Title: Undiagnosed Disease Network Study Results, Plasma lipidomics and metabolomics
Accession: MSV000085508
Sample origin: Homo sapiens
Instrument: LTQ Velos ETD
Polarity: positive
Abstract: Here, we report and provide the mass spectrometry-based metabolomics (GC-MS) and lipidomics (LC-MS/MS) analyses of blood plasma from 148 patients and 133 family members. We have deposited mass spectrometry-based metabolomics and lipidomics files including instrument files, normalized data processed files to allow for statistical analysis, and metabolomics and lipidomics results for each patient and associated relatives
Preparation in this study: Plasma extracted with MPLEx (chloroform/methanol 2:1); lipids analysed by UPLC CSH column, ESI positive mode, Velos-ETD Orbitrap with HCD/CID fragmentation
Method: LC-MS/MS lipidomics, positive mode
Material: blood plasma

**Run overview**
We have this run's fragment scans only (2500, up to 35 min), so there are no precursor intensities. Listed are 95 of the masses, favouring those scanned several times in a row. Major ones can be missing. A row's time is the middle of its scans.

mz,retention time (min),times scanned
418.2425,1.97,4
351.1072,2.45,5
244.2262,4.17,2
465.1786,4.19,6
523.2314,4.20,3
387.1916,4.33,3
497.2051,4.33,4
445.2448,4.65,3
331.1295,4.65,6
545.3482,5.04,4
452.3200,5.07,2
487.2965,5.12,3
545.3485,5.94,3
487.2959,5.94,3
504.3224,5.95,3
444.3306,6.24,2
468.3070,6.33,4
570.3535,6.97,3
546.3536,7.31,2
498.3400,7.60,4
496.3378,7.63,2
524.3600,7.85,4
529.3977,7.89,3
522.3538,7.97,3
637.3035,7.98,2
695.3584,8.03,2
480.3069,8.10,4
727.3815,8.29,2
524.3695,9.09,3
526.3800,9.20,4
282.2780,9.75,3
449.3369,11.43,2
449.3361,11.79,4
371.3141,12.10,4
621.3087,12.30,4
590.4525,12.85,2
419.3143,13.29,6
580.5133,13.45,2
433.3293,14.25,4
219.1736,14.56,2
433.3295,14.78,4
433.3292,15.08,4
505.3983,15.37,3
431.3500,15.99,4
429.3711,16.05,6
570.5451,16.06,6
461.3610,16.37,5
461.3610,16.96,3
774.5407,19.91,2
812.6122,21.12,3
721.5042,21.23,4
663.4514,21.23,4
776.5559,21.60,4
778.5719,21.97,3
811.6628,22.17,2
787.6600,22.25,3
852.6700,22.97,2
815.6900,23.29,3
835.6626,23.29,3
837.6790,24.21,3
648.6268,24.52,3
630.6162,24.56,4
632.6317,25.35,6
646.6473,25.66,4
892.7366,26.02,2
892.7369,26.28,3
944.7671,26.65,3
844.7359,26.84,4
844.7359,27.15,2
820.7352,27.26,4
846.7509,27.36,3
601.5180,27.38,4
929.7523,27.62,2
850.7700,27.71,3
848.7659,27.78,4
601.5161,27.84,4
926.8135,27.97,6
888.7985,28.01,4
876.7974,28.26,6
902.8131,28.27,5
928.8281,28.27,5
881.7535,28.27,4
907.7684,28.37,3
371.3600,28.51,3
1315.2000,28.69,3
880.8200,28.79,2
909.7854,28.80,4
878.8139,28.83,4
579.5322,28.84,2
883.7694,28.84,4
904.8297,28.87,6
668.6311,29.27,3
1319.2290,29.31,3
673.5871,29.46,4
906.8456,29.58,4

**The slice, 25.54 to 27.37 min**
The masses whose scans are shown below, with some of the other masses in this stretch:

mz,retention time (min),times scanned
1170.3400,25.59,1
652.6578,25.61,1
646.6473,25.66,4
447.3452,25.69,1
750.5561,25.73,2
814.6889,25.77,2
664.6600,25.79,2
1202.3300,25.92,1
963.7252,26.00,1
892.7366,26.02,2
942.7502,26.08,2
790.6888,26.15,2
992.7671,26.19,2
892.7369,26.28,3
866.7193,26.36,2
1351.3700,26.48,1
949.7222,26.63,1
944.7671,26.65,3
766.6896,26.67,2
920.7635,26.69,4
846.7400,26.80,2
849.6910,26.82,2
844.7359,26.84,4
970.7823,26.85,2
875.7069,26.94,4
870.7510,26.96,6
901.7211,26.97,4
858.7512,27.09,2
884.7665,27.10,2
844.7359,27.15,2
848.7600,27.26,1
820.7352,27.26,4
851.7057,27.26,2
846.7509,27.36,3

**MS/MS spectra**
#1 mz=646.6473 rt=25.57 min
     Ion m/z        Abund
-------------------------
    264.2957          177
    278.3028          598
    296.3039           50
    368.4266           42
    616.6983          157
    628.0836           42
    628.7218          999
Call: Ion formula C43H84NO2+; adduct and structure open. A better scan would help confirm this. Much of the strong signal is not assigned to this ion.

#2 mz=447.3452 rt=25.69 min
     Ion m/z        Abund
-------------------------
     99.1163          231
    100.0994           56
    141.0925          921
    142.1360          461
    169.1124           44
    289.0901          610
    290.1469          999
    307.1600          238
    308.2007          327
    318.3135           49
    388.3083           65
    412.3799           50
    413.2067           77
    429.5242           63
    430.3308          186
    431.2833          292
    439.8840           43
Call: Ion formula probably C28H47O4+.

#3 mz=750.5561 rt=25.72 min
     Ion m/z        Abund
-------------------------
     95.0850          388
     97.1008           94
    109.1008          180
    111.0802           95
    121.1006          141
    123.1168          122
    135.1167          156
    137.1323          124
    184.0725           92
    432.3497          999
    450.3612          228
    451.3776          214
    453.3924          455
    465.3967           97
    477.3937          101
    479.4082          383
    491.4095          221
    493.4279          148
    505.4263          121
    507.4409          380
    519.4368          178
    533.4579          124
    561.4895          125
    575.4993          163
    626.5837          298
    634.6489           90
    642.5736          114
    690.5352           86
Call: Fragments with one fitting formula: 137.1323 C10H17+, 135.1167 C10H15+, 123.1168 C9H15+, 121.1006 C9H13+, 111.0802 C7H11O+, 109.1008 C8H13+, 97.1008 C7H13+, 95.0850 C7H11+.

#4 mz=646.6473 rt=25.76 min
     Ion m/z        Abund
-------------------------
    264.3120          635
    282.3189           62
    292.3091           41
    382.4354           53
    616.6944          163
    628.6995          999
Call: Ion formula probably C43H84NO2+. A better scan would help confirm this. Much of the strong signal is not assigned to this ion.

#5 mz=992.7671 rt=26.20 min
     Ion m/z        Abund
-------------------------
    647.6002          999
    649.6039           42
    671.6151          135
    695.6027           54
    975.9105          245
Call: Ion formula probably C65H102NO6+. (p = 0.80).
Peak formulas, by exact mass: m/z 647.6002 C45H77NO+•; m/z 671.6151 C41H83O6+

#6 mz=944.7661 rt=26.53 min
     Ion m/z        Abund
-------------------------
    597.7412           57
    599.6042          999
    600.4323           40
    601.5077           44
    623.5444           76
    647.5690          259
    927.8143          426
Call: Ion formula probably C61H102NO6+.

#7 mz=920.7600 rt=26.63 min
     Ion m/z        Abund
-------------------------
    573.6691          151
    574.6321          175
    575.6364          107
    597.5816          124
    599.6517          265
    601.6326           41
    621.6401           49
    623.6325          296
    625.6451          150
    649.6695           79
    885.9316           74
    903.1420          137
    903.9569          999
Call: Ion formula probably C59H100NO6+. The selected precursor is its M+2 isotope peak.

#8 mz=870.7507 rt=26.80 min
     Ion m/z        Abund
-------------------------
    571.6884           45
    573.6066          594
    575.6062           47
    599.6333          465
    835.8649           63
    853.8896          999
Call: Ion formula C55H100NO6+; adduct and structure open. A better scan would help confirm this.

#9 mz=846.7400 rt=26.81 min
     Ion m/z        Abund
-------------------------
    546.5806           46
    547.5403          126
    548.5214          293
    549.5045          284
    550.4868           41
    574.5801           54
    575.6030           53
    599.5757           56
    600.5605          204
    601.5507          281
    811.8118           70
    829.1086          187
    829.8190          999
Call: Ion formula probably C53H98NO6+. The selected precursor is its M+2 isotope peak.

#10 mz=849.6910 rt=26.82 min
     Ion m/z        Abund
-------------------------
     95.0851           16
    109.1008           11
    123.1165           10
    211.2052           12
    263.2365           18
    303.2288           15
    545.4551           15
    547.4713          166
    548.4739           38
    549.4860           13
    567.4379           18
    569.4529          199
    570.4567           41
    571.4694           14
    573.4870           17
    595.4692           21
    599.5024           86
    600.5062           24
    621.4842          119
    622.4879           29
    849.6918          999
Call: Ion formula probably C53H94NaO6+.
Peak formulas, by exact mass: m/z 95.0851 C7H11+; m/z 109.1008 C8H13+; m/z 123.1165 C9H15+; m/z 211.2052 C14H27O+; m/z 263.2365 C18H31O+; m/z 303.2288 C18H32NaO2+; m/z 545.4551 C35H61O4+; m/z 547.4713 C35H63O4+; m/z 549.4860 C35H65O4+; m/z 573.4870 C37H65O4+; m/z 599.5024 C39H67O4+; m/z 621.4842 C39H66NaO4+; m/z 849.6918 C53H94NaO6+ (precursor)

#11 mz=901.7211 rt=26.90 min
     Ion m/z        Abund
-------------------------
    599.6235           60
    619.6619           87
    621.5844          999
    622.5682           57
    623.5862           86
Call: Ion formula C57H98NaO6+; adduct and structure open. Another ion of the same compound would help confirm this.

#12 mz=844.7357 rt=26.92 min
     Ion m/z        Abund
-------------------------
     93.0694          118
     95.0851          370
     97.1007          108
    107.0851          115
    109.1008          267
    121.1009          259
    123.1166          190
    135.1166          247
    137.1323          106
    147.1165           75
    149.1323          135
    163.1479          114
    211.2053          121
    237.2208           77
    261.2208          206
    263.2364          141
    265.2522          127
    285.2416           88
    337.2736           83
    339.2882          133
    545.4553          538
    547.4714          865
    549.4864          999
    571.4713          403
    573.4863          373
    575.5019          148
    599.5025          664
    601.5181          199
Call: Level 3: TG 50:4 | C53H94O6 | [M+NH4]+.
Peak formulas, by exact mass: m/z 93.0694 C7H9+; m/z 95.0851 C7H11+; m/z 97.1007 C7H13+; m/z 107.0851 C8H11+; m/z 109.1008 C8H13+; m/z 121.1009 C9H13+; m/z 123.1166 C9H15+; m/z 135.1166 C10H15+; m/z 137.1323 C10H17+; m/z 147.1165 C11H15+; m/z 149.1323 C11H17+; m/z 163.1479 C12H19+; m/z 211.2053 C14H27O+; m/z 237.2208 C16H29O+; m/z 261.2208 C18H29O+; m/z 263.2364 C18H31O+; m/z 265.2522 C18H33O+; m/z 285.2416 C17H33O3+; m/z 337.2736 C21H37O3+; m/z 339.2882 C21H39O3+; m/z 545.4553 C35H61O4+; m/z 547.4714 C35H63O4+; m/z 549.4864 C35H65O4+; m/z 571.4713 C37H63O4+; m/z 573.4863 C37H65O4+; m/z 575.5019 C37H67O4+; m/z 599.5025 C39H67O4+; m/z 601.5181 C39H69O4+

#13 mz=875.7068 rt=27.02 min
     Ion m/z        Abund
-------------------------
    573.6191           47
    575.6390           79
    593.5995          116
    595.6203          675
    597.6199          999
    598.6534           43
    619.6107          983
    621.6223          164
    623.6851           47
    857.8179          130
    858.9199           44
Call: Ion formula C55H96NaO6+; adduct and structure open. A better scan would help confirm this.

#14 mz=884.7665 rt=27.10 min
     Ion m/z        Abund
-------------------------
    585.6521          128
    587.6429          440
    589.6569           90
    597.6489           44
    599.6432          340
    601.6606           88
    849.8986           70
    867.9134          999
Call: Ion formula C56H102NO6+; adduct and structure open. A better scan would help confirm this. Much of the strong signal is not assigned to this ion.

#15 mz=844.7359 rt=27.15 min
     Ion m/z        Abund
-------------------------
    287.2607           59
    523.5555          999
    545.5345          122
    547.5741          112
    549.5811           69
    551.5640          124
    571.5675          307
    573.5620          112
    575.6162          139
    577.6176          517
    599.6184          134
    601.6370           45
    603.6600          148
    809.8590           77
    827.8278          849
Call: Ion formula probably C53H98NO6+.

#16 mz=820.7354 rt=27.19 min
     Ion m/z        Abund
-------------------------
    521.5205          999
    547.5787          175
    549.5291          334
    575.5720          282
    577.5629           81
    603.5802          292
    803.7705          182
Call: Ion formula C51H98NO6+; adduct and structure open. A better scan would help confirm this.

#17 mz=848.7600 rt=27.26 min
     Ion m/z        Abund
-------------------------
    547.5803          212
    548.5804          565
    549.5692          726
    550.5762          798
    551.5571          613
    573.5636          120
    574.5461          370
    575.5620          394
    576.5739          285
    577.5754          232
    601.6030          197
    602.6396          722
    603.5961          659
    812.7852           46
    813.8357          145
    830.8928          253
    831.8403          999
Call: Ion formula probably C53H100NO6+. The selected precursor is its M+2 isotope peak.

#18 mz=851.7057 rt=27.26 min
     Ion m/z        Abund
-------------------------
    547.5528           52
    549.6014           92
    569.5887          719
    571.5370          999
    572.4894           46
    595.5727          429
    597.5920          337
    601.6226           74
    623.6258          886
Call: Ion formula C53H96NaO6+; adduct and structure open. A better scan would help confirm this.

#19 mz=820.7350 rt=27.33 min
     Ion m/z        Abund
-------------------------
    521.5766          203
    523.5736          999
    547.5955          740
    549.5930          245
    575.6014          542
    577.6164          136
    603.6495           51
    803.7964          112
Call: Ion formula probably C51H98NO6+. A better scan would help confirm this.

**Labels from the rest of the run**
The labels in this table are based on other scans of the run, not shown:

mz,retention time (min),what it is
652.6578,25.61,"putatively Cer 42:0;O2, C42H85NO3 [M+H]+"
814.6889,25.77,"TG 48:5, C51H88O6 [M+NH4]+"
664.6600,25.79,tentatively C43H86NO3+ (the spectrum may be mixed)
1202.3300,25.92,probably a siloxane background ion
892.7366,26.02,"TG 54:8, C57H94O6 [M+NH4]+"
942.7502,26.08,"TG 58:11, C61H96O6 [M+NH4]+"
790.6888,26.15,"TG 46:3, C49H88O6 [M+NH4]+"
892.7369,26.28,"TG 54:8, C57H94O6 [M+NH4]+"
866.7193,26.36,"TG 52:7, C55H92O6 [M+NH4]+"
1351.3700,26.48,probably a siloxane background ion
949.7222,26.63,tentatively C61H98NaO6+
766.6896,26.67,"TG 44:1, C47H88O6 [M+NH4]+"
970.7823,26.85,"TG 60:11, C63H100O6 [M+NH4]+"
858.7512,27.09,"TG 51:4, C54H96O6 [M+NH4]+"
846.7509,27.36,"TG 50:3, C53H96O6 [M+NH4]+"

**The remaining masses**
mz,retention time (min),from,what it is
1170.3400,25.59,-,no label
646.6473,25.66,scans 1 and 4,probably C43H84NO2+ (the spectrum may be mixed)
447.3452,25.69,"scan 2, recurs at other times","tentatively C28H47O4+ (perhaps background, or a peak's tail)"
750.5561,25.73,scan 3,no label
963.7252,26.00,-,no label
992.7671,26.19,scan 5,tentatively C65H102NO6+
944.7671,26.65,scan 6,tentatively C61H102NO6+
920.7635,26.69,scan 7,perhaps an isotope peak of C59H100NO6+
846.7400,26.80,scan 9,perhaps an isotope peak of C53H98NO6+
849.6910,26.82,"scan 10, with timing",probably [M+Na]+ of the molecule that gives 844.7359 (TG 50:4)
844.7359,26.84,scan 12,"TG 50:4, C53H94O6 [M+NH4]+"
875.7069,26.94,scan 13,probably C55H96NaO6+
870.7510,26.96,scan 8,probably C55H100NO6+
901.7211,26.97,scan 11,probably C57H98NaO6+
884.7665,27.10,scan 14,probably C56H102NO6+ (the spectrum may be mixed)
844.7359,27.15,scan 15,tentatively C53H98NO6+
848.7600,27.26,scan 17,perhaps an isotope peak of C53H100NO6+
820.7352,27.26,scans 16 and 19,probably C51H98NO6+
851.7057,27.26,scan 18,probably C53H96NaO6+

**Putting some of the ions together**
- At 26.84 min, 2 masses probably come from one molecule, TG 50:4 (C53H94O6): 844.7359 [M+NH4]+ and 849.6910 [M+Na]+.